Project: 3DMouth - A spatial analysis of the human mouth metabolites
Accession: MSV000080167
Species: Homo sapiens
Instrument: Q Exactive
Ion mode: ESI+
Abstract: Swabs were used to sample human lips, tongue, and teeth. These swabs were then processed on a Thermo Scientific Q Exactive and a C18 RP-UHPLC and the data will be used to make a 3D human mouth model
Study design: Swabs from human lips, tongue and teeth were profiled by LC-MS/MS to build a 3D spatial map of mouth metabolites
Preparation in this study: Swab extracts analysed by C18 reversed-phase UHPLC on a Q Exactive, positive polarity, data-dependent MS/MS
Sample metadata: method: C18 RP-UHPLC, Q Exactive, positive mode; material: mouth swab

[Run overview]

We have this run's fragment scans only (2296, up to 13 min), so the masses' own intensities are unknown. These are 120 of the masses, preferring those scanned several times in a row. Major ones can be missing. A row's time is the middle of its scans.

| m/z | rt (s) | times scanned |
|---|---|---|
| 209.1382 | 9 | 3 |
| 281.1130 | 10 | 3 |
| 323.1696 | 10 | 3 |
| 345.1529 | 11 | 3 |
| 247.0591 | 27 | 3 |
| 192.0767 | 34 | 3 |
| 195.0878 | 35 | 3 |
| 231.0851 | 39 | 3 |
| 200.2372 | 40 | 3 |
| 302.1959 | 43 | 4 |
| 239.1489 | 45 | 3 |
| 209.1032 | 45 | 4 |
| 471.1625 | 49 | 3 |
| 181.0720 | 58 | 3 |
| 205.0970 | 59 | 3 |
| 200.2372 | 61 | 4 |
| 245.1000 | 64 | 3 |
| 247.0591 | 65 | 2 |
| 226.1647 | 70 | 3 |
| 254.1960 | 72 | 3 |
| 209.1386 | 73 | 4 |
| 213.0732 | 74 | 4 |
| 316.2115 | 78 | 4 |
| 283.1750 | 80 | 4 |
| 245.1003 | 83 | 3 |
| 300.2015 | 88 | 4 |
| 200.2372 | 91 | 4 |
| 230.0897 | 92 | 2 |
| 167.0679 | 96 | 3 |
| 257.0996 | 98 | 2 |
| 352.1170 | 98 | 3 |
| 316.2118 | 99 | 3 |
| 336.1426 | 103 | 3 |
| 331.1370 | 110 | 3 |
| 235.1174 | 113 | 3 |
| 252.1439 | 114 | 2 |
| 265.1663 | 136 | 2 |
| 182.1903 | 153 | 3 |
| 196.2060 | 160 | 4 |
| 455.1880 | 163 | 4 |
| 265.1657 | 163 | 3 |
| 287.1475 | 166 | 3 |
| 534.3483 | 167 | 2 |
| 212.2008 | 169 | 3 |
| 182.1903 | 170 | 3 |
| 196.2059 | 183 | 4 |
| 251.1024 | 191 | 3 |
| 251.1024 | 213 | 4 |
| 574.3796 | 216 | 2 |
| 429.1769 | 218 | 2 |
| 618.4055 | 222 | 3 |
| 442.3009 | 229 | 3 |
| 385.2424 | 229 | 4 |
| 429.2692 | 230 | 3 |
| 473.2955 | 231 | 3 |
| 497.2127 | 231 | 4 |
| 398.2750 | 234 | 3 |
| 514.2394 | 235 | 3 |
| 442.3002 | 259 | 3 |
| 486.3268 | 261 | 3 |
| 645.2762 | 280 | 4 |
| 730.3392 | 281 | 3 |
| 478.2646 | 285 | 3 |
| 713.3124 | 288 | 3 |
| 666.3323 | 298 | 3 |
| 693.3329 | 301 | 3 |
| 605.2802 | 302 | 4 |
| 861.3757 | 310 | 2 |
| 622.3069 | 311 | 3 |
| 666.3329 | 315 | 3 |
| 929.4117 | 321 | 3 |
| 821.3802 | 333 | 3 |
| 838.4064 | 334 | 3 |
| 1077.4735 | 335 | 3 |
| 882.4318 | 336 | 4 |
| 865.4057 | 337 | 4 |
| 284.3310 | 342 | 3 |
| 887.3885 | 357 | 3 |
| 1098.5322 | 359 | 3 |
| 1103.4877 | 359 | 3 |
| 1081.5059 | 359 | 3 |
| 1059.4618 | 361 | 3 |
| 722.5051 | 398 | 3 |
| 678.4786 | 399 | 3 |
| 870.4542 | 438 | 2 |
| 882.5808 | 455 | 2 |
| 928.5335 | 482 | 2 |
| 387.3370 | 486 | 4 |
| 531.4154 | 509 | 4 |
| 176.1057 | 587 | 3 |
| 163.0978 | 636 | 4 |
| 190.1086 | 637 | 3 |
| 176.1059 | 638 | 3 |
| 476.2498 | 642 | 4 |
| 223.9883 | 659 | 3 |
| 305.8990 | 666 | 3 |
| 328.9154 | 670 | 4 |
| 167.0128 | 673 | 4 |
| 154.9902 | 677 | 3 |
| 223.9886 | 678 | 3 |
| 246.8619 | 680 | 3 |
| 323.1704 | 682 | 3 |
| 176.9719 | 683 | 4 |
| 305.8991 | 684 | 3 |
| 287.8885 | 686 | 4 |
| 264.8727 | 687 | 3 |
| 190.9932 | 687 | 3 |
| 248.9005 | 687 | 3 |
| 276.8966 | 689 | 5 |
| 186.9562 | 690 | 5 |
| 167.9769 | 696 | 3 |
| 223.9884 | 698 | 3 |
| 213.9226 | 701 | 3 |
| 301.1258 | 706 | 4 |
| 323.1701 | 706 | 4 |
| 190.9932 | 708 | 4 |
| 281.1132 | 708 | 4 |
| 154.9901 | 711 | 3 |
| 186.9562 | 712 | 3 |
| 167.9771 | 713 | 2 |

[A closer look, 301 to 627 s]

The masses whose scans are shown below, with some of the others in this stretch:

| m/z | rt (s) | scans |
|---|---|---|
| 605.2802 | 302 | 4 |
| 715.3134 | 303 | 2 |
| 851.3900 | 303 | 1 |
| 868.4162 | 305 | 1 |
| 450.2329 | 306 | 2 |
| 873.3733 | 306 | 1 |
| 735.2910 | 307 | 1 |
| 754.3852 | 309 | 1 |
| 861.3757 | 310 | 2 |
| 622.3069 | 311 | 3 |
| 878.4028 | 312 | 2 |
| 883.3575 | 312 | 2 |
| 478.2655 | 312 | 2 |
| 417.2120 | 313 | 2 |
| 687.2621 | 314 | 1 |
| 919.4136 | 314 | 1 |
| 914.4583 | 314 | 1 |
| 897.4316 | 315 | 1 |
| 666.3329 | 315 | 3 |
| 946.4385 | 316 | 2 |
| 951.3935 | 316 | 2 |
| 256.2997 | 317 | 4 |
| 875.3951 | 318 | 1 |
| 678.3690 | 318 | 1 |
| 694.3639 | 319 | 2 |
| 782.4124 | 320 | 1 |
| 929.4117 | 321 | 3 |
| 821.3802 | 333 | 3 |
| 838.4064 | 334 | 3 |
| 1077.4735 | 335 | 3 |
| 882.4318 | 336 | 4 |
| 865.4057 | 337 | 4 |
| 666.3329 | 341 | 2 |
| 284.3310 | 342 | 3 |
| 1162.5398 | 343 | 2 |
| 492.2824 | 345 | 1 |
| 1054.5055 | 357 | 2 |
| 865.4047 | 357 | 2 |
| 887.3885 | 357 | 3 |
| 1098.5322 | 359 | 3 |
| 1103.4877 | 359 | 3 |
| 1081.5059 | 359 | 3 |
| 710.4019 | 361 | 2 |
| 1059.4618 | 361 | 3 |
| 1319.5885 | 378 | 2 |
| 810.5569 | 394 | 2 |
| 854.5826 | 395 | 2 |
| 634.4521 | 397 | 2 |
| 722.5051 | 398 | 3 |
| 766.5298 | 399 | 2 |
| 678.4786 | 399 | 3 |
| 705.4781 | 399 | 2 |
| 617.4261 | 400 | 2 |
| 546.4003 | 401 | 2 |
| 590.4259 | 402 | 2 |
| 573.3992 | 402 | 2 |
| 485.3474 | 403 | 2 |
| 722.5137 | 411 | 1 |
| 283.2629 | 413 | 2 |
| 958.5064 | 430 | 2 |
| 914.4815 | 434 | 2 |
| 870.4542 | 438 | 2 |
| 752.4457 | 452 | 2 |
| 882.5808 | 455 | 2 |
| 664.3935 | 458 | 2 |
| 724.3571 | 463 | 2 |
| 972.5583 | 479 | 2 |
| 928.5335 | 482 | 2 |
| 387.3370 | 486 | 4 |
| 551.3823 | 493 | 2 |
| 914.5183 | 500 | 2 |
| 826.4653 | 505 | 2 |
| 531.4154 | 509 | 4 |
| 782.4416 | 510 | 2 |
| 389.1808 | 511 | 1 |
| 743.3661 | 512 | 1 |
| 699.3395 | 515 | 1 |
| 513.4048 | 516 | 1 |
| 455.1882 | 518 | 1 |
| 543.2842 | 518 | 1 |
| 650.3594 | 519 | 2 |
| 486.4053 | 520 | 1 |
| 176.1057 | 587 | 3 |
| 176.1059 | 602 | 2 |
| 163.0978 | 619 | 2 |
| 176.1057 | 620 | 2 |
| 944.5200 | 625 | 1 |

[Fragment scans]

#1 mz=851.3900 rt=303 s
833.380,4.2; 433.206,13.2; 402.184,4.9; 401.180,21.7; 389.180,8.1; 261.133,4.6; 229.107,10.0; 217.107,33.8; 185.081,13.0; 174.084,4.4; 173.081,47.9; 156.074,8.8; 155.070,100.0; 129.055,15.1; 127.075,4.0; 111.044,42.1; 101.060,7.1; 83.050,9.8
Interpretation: Ion formula probably C39H63O20+.
Annotated peaks:
- 83.050 = C5H7O+
- 101.060 = C5H9O2+
- 111.044 = C6H7O2+
- 127.075 = C7H11O2+
- 129.055 = C6H9O3+
- 185.081 = C9H13O4+
- 217.107 = C10H17O5+
- 229.107 = C11H17O5+
- 261.133 = C12H21O6+
- 389.180 = C18H29O9+
- 401.180 = C19H29O9+
- 833.380 = C39H61O19+

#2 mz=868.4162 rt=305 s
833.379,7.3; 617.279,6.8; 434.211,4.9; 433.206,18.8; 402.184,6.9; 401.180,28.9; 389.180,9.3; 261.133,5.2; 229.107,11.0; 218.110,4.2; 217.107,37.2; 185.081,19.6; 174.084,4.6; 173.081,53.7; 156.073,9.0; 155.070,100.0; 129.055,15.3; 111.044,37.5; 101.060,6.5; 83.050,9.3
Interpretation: Ion formula probably C39H66NO20+.
Annotated peaks:
- 83.050 = C5H7O+
- 101.060 = C5H9O2+
- 111.044 = C6H7O2+
- 129.055 = C6H9O3+
- 185.081 = C9H13O4+
- 217.107 = C10H17O5+
- 229.107 = C11H17O5+
- 261.133 = C12H21O6+
- 389.180 = C18H29O9+
- 401.180 = C19H29O9+
- 617.279 = C29H45O14+
- 833.379 = C39H61O19+

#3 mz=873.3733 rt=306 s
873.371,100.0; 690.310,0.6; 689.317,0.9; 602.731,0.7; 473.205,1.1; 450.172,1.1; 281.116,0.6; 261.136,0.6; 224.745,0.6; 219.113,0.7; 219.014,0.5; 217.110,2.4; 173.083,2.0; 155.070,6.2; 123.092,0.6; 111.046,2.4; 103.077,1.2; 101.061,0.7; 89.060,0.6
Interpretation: Ion formula probably C39H62NaO20+. This ion alone may not settle the call.
Annotated peaks:
- 89.060 = C4H9O2+
- 101.061 = C5H9O2+
- 103.077 = C5H11O2+
- 111.046 = C6H7O2+
- 219.014 = C7H7O8+
- 261.136 = C12H21O6+
- 873.371 = C39H62NaO20+ precursor

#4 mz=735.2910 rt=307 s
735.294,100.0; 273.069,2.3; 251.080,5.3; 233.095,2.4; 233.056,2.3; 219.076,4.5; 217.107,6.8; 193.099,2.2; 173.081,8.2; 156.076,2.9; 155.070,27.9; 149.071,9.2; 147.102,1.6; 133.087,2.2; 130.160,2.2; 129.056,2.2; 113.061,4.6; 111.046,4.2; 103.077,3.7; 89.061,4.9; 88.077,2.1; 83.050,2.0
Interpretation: Small ions: 130.160 C8H20N+, 113.061 C6H9O2+, 111.046 C6H7O2+, 103.077 C5H11O2+, 89.061 C4H9O2+, 88.077 C4H10NO+. Commonly read as 89.061 (polyethylene glycol unit), though other structures fit.

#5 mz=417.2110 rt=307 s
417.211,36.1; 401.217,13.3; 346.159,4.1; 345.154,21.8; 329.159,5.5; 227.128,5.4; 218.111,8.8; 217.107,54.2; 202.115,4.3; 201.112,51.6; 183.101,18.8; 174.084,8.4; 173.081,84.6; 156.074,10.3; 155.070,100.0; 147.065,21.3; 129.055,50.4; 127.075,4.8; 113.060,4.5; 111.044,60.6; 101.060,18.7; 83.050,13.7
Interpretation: Ion formula probably C20H33O9+. May be an in-source fragment.
Annotated peaks:
- 83.050 = C5H7O+
- 101.060 = C5H9O2+
- 111.044 = C6H7O2+
- 113.060 = C6H9O2+
- 127.075 = C7H11O2+
- 129.055 = C6H9O3+
- 147.065 = C6H11O4+
- 183.101 = C10H15O3+
- 201.112 = C10H17O4+
- 217.107 = C10H17O5+
- 227.128 = C12H19O4+
- 329.159 = C16H25O7+
- 345.154 = C16H25O8+
- 417.211 = C20H33O9+ precursor

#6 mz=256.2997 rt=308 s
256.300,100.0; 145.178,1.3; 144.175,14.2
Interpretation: Ion formula C17H38N+; adduct and structure open.
Annotated peaks:
- 144.175 = C9H22N+
- 256.300 = C17H38N+ precursor

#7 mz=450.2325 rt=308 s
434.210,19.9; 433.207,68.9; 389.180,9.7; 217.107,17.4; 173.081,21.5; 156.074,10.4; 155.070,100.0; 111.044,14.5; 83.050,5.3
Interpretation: [M+NH4]+ of C20H32O10, probably 1,4,7,14,17,20-hexaoxacyclohexacosane-8,13,21,26-tetrone, O=C1CCCCC(=O)OCCOCCOC(=O)CCCCC(=O)OCCOCCO1.
Possible structures for C20H32O10 [M+NH4]+ (probability):
- 0.74 1,4,7,14,17,20-hexaoxacyclohexacosane-8,13,21,26-tetrone, O=C1CCCCC(=O)OCCOCCOC(=O)CCCCC(=O)OCCOCCO1
- 0.26 not listed
Annotated peaks:
- 83.050 = C5H7O+
- 111.044 = C6H7O2+
- 217.107 = C10H17O5+
- 389.180 = C18H29O9+
- 433.207 = C20H33O10+

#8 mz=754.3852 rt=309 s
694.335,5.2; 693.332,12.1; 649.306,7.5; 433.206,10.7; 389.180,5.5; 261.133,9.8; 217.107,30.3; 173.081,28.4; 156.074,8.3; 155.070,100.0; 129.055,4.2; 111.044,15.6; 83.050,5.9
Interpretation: Ion C34H60NO17+, likely [M+NH4]+ of C34H56O17; structure open.
Annotated peaks:
- 83.050 = C5H7O+
- 111.044 = C6H7O2+
- 129.055 = C6H9O3+
- 217.107 = C10H17O5+
- 261.133 = C12H21O6+
- 389.180 = C18H29O9+
- 433.206 = C20H33O10+
- 649.306 = C30H49O15+
- 693.332 = C32H53O16+

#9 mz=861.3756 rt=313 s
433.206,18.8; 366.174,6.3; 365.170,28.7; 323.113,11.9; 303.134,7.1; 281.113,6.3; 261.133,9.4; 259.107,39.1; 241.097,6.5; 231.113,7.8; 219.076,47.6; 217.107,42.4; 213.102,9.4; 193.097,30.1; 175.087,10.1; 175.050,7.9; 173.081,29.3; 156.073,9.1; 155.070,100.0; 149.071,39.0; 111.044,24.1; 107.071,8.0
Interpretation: Small ions: 107.071 C4H11O3+.

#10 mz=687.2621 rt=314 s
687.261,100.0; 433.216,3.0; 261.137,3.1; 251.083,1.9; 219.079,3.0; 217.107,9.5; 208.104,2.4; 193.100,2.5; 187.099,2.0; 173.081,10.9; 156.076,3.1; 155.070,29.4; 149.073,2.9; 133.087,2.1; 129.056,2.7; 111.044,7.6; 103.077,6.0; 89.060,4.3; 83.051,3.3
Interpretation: Ion C30H48KO15+, likely [M+K]+ of C30H48O15; structure open. Likely class: Carboxylic acids and derivatives. This ion alone may not settle the call.
Annotated peaks:
- 83.051 = C5H7O+
- 89.060 = C4H9O2+
- 103.077 = C5H11O2+
- 111.044 = C6H7O2+
- 129.056 = C6H9O3+
- 149.073 = C8H14K+
- 217.107 = C10H17O5+
- 251.083 = C15H16KO+
- 687.261 = C30H48KO15+ precursor

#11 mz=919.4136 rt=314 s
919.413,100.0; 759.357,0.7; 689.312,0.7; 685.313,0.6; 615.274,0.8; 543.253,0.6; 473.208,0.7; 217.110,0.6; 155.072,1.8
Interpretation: Ion C41H68NaO21+, likely [M+Na]+ of C41H68O21; structure open. This ion alone may not settle the call.
Annotated peaks:
- 543.253 = C28H40NaO9+
- 615.274 = C22H47O19+
- 689.312 = C25H53O21+
- 919.413 = C41H68NaO21+ precursor

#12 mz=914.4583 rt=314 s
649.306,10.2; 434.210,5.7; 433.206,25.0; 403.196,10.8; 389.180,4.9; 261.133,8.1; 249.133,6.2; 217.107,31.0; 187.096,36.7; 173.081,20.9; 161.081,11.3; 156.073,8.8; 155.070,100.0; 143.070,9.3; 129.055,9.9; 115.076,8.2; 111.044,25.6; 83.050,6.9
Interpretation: Appears at about the same time as scan 11, and the two masses fit one molecule, C41H68O21, as [M+Na]+ there and [M+NH4]+ here. The ion is then C41H72NO21+.
Annotated peaks:
- 83.050 = C5H7O+
- 111.044 = C6H7O2+
- 115.076 = C6H11O2+
- 129.055 = C6H9O3+
- 143.070 = C7H11O3+
- 161.081 = C7H13O4+
- 187.096 = C9H15O4+
- 217.107 = C10H17O5+
- 249.133 = C11H21O6+
- 261.133 = C12H21O6+
- 389.180 = C18H29O9+
- 403.196 = C19H31O9+
- 433.206 = C20H33O10+
- 649.306 = C30H49O15+

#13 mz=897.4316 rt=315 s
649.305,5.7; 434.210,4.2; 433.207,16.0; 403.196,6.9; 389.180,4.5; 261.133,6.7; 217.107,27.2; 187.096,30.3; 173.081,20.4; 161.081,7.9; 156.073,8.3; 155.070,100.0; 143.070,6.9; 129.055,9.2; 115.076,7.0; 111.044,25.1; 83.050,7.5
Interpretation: Comes out with scan 11, and together they fit one molecule, C41H68O21, as [M+Na]+ there and [M+H]+ here. That would make the ion C41H69O21+.
Annotated peaks:
- 83.050 = C5H7O+
- 111.044 = C6H7O2+
- 115.076 = C6H11O2+
- 129.055 = C6H9O3+
- 143.070 = C7H11O3+
- 161.081 = C7H13O4+
- 187.096 = C9H15O4+
- 217.107 = C10H17O5+
- 261.133 = C12H21O6+
- 389.180 = C18H29O9+
- 403.196 = C19H31O9+
- 433.207 = C20H33O10+
- 649.305 = C30H49O15+

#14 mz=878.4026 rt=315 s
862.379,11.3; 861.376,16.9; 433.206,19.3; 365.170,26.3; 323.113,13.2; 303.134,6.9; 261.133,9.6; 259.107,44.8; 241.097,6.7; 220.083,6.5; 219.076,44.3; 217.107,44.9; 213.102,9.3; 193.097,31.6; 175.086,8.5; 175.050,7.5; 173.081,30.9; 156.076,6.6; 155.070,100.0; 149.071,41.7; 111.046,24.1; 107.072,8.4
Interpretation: Ion formula probably C41H60N5O16+.
Annotated peaks:
- 107.072 = C4H11O3+
- 111.046 = C6H7O2+
- 149.071 = C8H9N2O+
- 175.050 = C9H7N2O2+
- 193.097 = C10H13N2O2+
- 213.102 = C13H13N2O+
- 219.076 = C11H11N2O3+
- 241.097 = C14H13N2O2+
- 259.107 = C14H15N2O3+
- 861.376 = C41H57N4O16+
- 862.379 = C40H56N5O16+

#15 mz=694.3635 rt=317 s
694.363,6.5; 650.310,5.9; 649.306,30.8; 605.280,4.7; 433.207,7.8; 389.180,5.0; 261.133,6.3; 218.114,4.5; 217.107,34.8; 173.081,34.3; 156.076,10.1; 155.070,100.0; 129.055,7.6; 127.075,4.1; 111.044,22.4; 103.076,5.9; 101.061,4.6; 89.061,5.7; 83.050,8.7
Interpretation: Mass differences fit C2H7N to 649.306. Small ions: 89.061 C4H9O2+.

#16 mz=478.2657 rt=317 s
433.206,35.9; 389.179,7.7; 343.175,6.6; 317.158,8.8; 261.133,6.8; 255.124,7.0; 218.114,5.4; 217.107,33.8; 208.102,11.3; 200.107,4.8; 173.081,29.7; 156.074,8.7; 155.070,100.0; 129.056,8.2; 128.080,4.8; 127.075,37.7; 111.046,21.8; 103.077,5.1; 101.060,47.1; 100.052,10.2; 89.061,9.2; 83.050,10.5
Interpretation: Mass differences fit C2H7N to 433.206. Tentative formulas, best first: C22H40NO10+, score 0.56. If C22H40NO10+: assigned product ions: 433.206 C20H33O10+, 389.179 C18H29O9+, 343.175 C17H27O7+, 317.158 C15H25O7+, 261.133 C12H21O6+, 255.124 C13H19O5+, 217.107 C10H17O5+, 200.107 C13H14NO+, 129.056 C6H9O3+, 127.075 C7H11O2+, 111.046 C6H7O2+, 103.077 C5H11O2+, 101.060 C5H9O2+, 89.061 C4H9O2+, 83.050 C5H7O+.

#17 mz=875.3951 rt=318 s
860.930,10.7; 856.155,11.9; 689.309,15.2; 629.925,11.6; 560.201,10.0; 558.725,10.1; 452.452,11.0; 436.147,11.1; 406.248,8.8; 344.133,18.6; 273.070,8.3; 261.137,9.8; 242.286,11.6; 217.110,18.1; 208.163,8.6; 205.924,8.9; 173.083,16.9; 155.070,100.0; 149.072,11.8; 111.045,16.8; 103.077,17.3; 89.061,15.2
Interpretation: Ion formula probably C39H64NaO20+. This ion alone may not settle the call.
Annotated peaks:
- 89.061 = C4H9O2+
- 103.077 = C5H11O2+
- 111.045 = C6H7O2+
- 217.110 = C10H17O5+
- 689.309 = C32H49O16+

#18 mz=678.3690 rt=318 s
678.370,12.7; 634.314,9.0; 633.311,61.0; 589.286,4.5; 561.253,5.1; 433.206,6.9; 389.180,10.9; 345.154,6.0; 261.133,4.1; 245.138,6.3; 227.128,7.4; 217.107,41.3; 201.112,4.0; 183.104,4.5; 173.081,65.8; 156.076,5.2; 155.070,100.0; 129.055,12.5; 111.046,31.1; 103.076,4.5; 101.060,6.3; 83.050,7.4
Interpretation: Ion C39H52NO9+, likely [M+NH4]+ of C39H48O9; structure open. A better scan would help confirm this.
Possible structures for C39H48O9 [M+NH4]+ (probability):
- 0.39 CC(C)(c1ccc(OCC(O)CO)cc1)c1ccc(OCC(O)COc2ccc(C(C)(C)c3ccc(OCC(O)CO)cc3)cc2)cc1
- 0.06 COC(O)COc1ccc(C(C)(C)c2ccc(OCC(O)COc3ccc(C(C)(C)c4ccc(OCC(O)OC)cc4)cc3)cc2)cc1
- 0.55 not listed
Annotated peaks:
- 83.050 = C5H7O+
- 101.060 = C5H9O2+
- 103.076 = C5H11O2+
- 111.046 = C6H7O2+
- 129.055 = C6H9O3+
- 201.112 = C10H17O4+
- 217.107 = C10H17O5+
- 227.128 = C12H19O4+
- 245.138 = C12H21O5+
- 261.133 = C12H21O6+
- 345.154 = C16H25O8+
- 389.180 = C18H29O9+
- 433.206 = C27H29O5+
- 561.253 = C33H37O8+
- 589.286 = C35H41O8+
- 633.311 = C37H45O9+
- 678.370 = C39H52NO9+ precursor

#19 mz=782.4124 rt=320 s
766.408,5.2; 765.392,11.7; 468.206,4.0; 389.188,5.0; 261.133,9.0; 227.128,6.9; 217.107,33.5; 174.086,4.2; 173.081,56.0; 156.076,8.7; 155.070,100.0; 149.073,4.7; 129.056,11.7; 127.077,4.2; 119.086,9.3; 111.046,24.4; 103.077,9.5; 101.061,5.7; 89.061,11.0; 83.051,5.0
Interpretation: Mass differences fit NH3 to 765.392. Small ions: 119.086 C9H11+, 111.046 C6H7O2+, 103.077 C5H11O2+, 101.061 C5H9O2+, 89.061 C4H9O2+, 83.051 C5H7O+.

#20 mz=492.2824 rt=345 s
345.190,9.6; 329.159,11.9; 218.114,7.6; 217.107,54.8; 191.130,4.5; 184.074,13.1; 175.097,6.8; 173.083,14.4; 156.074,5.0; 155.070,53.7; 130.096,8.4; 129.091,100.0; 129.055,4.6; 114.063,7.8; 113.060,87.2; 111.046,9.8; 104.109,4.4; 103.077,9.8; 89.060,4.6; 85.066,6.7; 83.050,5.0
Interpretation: Small ions: 111.046 C6H7O2+, 103.077 C5H11O2+, 85.066 C5H9O+.

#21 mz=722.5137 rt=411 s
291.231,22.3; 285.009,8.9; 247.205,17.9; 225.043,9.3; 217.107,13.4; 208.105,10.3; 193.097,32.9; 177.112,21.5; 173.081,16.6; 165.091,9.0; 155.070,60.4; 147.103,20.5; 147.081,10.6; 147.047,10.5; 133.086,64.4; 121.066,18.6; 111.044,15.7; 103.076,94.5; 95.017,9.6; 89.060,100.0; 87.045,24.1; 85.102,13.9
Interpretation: Small ions: 89.060 C4H9O2+, 87.045 C4H7O2+, 85.102 C6H13+. Commonly read as 89.060 (polyethylene glycol unit), though other structures fit.

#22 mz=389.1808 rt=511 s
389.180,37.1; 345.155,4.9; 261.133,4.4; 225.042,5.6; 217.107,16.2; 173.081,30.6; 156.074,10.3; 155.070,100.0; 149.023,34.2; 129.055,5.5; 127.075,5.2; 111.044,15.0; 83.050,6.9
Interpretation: [M+H]+ of C18H28O9; best candidate, uncertain: 1,4,7,14,17-pentaoxacyclotricosane-8,13,18,23-tetrone, O=C1CCCCC(=O)OCCOC(=O)CCCCC(=O)OCCOCCO1.
Possible structures for C18H28O9 [M+H]+ (probability):
- 0.65 1,4,7,14,17-pentaoxacyclotricosane-8,13,18,23-tetrone, O=C1CCCCC(=O)OCCOC(=O)CCCCC(=O)OCCOCCO1
- 0.35 not listed
Annotated peaks:
- 83.050 = C5H7O+
- 111.044 = C6H7O2+
- 127.075 = C7H11O2+
- 129.055 = C6H9O3+
- 149.023 = C8H5O3+
- 217.107 = C10H17O5+
- 261.133 = C12H21O6+
- 345.155 = C16H25O8+
- 389.180 = C18H29O9+ precursor

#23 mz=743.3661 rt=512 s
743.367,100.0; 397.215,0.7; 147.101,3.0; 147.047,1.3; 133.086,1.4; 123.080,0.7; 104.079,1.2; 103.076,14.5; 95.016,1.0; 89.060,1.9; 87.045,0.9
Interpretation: Small ions: 89.060 C4H9O2+, 87.045 C4H7O2+. Tentative formulas, best first: C37H59O13S+, score 0.16.

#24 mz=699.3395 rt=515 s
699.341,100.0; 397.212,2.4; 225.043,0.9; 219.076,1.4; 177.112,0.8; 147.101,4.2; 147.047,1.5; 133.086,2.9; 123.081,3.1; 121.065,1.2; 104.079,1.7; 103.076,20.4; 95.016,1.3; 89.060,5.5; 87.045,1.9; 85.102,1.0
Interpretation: Small ions: 89.060 C4H9O2+, 87.045 C4H7O2+. Commonly read as 89.060 (polyethylene glycol unit), though other structures fit.

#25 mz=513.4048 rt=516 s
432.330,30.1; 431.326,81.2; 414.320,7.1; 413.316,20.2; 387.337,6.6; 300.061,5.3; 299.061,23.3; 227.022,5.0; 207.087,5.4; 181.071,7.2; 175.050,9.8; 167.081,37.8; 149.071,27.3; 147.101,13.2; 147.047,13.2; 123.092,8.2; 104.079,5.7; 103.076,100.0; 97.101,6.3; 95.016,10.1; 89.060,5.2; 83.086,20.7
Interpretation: Ion formula probably C32H53N2O3+.
Annotated peaks:
- 83.086 = C6H11+
- 97.101 = C7H13+
- 103.076 = C5H11O2+
- 123.092 = C7H11N2+
- 147.101 = C7H15O3+
- 149.071 = C8H9N2O+
- 167.081 = C8H11N2O2+
- 175.050 = C9H7N2O2+
- 387.337 = C25H43N2O+
- 413.316 = C26H41N2O2+
- 431.326 = C26H43N2O3+

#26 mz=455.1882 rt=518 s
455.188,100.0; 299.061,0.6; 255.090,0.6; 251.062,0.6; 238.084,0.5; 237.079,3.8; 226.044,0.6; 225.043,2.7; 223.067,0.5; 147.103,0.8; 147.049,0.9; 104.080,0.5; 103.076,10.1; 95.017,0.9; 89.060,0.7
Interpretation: [M+Na]+ of C20H32O10; best candidate, uncertain: 1,4,7,14,17,20-hexaoxacyclohexacosane-8,13,21,26-tetrone, O=C1CCCCC(=O)OCCOCCOC(=O)CCCCC(=O)OCCOCCO1. This ion alone may not settle the call.
Annotated peaks:
- 89.060 = C4H9O2+
- 103.076 = C5H11O2+
- 147.103 = C7H15O3+
- 255.090 = C12H15O6+
- 455.188 = C20H32NaO10+ precursor

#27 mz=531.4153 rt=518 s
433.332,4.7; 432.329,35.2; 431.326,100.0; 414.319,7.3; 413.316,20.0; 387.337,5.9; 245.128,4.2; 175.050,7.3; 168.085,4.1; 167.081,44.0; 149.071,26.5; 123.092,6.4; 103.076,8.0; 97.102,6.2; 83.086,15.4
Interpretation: Ion C32H55N2O4+, likely [M+H]+ of C32H54N2O4; structure open.
Annotated peaks:
- 83.086 = C6H11+
- 97.102 = C7H13+
- 103.076 = C5H11O2+
- 123.092 = C7H11N2+
- 149.071 = C8H9N2O+
- 167.081 = C8H11N2O2+
- 175.050 = C9H7N2O2+
- 245.128 = C14H17N2O2+
- 387.337 = C25H43N2O+
- 413.316 = C26H41N2O2+
- 431.326 = C26H43N2O3+

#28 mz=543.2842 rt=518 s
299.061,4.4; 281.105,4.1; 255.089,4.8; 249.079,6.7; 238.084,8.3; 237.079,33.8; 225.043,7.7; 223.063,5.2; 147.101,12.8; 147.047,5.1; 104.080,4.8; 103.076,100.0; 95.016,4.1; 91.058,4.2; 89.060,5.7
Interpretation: Ion formula probably C29H45NaO6P+. This ion alone may not settle the call.
Annotated peaks:
- 103.076 = C5H11O2+
- 147.101 = C7H15O3+

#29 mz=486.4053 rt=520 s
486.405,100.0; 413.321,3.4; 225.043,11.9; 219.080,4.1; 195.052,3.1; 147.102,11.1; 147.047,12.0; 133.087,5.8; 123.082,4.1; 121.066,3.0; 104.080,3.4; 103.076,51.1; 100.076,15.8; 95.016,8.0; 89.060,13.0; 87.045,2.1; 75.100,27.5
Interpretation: Small ions: 123.082 C8H11O+, 89.060 C4H9O2+. Commonly read as 89.060 (polyethylene glycol unit), though other structures fit.

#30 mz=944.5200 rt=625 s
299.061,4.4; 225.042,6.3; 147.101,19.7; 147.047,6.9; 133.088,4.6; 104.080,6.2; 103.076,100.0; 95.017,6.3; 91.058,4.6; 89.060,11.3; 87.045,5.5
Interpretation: Small ions: 89.060 C4H9O2+, 87.045 C4H7O2+.

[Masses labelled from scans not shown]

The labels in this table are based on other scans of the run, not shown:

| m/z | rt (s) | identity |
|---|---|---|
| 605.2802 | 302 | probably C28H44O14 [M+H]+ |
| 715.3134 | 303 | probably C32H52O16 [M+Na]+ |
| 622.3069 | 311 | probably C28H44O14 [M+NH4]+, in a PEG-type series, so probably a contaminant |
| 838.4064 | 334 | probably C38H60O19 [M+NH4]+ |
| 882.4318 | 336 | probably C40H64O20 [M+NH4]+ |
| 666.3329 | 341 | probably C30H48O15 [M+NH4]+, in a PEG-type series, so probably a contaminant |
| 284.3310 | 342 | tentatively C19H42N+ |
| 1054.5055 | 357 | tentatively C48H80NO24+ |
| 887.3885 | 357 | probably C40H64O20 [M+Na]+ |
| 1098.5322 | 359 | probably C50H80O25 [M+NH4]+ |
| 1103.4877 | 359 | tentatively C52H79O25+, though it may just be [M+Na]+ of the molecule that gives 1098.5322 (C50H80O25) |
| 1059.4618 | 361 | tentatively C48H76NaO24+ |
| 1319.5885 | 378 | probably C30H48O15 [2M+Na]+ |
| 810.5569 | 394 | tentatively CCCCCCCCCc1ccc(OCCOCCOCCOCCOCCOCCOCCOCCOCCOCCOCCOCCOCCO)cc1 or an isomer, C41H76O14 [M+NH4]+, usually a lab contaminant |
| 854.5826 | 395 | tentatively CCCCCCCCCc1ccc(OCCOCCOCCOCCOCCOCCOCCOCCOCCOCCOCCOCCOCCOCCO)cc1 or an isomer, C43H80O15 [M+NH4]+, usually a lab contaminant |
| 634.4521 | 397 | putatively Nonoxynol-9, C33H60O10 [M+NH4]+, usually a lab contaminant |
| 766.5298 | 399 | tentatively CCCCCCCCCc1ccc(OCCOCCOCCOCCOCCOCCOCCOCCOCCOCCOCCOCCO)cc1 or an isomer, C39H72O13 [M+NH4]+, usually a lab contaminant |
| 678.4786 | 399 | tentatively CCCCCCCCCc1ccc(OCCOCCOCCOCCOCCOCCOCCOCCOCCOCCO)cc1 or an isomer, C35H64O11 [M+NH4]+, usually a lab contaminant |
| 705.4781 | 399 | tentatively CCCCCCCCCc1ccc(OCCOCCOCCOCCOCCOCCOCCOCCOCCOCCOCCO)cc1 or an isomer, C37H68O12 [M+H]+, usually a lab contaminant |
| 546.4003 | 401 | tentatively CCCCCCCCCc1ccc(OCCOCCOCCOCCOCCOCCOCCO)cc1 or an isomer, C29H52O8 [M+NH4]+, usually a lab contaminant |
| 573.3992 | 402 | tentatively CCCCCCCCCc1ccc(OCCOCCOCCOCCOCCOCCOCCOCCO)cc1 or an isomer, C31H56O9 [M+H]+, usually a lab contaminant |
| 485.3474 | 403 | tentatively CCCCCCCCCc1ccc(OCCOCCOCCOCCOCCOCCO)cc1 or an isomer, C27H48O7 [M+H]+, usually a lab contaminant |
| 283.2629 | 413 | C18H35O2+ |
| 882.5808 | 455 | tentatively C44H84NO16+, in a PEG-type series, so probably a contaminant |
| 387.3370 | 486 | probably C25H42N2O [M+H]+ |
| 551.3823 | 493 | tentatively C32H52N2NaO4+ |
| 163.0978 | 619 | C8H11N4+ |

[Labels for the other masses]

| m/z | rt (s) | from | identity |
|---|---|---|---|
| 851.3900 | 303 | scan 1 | tentatively C39H63O20+ |
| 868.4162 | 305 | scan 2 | tentatively C39H66NO20+ |
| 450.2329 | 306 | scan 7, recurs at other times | likely 1,4,7,14,17,20-hexaoxacyclohexacosane-8,13,21,26-tetrone, C20H32O10 [M+NH4]+, usually a lab contaminant (perhaps background, or a peak's tail) |
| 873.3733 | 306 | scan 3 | tentatively C39H62NaO20+ |
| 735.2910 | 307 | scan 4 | not assigned |
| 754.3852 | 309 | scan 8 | probably C34H56O17 [M+NH4]+, in a PEG-type series, so probably a contaminant |
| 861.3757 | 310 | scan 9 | not assigned |
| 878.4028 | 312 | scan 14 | tentatively C41H60N5O16+ |
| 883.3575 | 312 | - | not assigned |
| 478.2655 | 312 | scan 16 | not assigned |
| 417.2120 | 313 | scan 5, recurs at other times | tentatively C20H33O9+ (perhaps background, or a peak's tail) |
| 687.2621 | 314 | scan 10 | probably C30H48O15 [M+K]+ |
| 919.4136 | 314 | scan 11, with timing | probably [M+Na]+ of the molecule that gives 914.4583 (C41H68O21) |
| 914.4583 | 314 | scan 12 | probably C41H68O21 [M+NH4]+ |
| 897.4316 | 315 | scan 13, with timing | probably [M+H]+ of the molecule that gives 914.4583 (C41H68O21) |
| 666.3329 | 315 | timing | probably [M+NH4]+ of the molecule that gives 687.2621 (C30H48O15) |
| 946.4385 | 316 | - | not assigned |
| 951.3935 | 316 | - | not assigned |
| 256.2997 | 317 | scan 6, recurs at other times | C17H38N+ (perhaps background, or a peak's tail) |
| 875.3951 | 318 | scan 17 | tentatively C39H64NaO20+ |
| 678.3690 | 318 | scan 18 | probably C39H48O9 [M+NH4]+ |
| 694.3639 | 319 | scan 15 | not assigned |
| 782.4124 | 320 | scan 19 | not assigned |
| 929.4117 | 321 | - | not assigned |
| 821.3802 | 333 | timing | probably [M+H]+ of the molecule that gives 838.4064 (C38H60O19) |
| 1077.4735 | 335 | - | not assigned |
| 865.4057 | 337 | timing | probably [M+H]+ of the molecule that gives 882.4318 (C40H64O20) |
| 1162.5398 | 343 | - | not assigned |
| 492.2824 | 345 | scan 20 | not assigned |
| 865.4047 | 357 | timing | probably [M+H]+ of the molecule that gives 887.3885 (C40H64O20) |
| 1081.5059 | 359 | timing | probably [M+H]+ of the molecule that gives 1098.5322 (C50H80O25) |
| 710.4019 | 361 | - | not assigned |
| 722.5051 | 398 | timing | probably [M+NH4]+ of the molecule that gives 705.4781 (C37H68O12), usually a lab contaminant |
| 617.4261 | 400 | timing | probably [M+H]+ of the molecule that gives 634.4521 (putatively Nonoxynol-9), usually a lab contaminant |
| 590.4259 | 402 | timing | probably [M+NH4]+ of the molecule that gives 573.3992 (tentatively CCCCCCCCCc1ccc(OCCOCCOCCOCCOCCOCCOCCOCCO)cc1 or an isomer), usually a lab contaminant |
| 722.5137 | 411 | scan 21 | not assigned |
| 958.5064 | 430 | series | likely a PEG-type polymer or detergent, in a series 44.026 Da apart in neutral mass |
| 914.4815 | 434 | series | likely a PEG-type polymer or detergent, in a series 44.026 Da apart in neutral mass |
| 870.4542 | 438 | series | likely a PEG-type polymer or detergent, in a series 44.026 Da apart in neutral mass |
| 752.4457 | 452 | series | likely a PEG-type polymer or detergent, in a series 44.026 Da apart in neutral mass |
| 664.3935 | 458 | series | likely a PEG-type polymer or detergent, in a series 44.026 Da apart in neutral mass |
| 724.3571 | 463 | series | likely a PEG-type polymer or detergent, in a series 44.026 Da apart in neutral mass |
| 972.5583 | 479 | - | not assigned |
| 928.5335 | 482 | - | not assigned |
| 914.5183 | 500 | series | likely a PEG-type polymer or detergent, in a series 44.026 Da apart in neutral mass |
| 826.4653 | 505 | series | likely a PEG-type polymer or detergent, in a series 44.026 Da apart in neutral mass |
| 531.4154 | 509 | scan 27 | probably C32H54N2O4 [M+H]+ |
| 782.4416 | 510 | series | likely a PEG-type polymer or detergent, in a series 44.026 Da apart in neutral mass |
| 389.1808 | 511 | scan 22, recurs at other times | tentatively 1,4,7,14,17-pentaoxacyclotricosane-8,13,18,23-tetrone, C18H28O9 [M+H]+, usually a lab contaminant (perhaps background, or a peak's tail) |
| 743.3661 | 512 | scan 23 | not assigned |
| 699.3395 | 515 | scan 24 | not assigned |
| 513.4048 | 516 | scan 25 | tentatively C32H53N2O3+ |
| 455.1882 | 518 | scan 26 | tentatively 1,4,7,14,17,20-hexaoxacyclohexacosane-8,13,21,26-tetrone, C20H32O10 [M+Na]+, usually a lab contaminant |
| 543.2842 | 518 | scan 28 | tentatively C29H45NaO6P+ |
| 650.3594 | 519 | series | likely a PEG-type polymer or detergent, in a series 44.026 Da apart in neutral mass |
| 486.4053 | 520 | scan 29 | not assigned |
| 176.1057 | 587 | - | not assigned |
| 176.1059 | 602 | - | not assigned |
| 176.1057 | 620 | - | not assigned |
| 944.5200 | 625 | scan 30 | not assigned |

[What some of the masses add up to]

- At 314 s, 2 masses probably come from one molecule, C30H48O15: 687.2621 [M+K]+ and 666.3329 [M+NH4]+.
- At 314 s, 3 masses probably come from one molecule, C41H68O21: 914.4583 [M+NH4]+, 897.4316 [M+H]+ and 919.4136 [M+Na]+.
- At 334 s, 2 masses probably come from one molecule, C38H60O19: 838.4064 [M+NH4]+ and 821.3802 [M+H]+.
- At 336 s, 2 masses probably come from one molecule, C40H64O20: 882.4318 [M+NH4]+ and 865.4057 [M+H]+.
- At 357 s, 2 masses probably come from one molecule, C40H64O20: 887.3885 [M+Na]+ and 865.4047 [M+H]+.
- At 359 s, 2 masses probably come from one molecule, C50H80O25: 1098.5322 [M+NH4]+ and 1081.5059 [M+H]+.
- At 397 s, 2 masses probably come from one molecule, putatively Nonoxynol-9 (C33H60O10), usually a lab contaminant: 634.4521 [M+NH4]+ and 617.4261 [M+H]+.
- At 399 s, 2 masses probably come from one molecule, tentatively CCCCCCCCCc1ccc(OCCOCCOCCOCCOCCOCCOCCOCCOCCOCCOCCO)cc1 or an isomer (C37H68O12), usually a lab contaminant: 705.4781 [M+H]+ and 722.5051 [M+NH4]+.
- At 402 s, 2 masses probably come from one molecule, tentatively CCCCCCCCCc1ccc(OCCOCCOCCOCCOCCOCCOCCOCCO)cc1 or an isomer (C31H56O9), usually a lab contaminant: 573.3992 [M+H]+ and 590.4259 [M+NH4]+.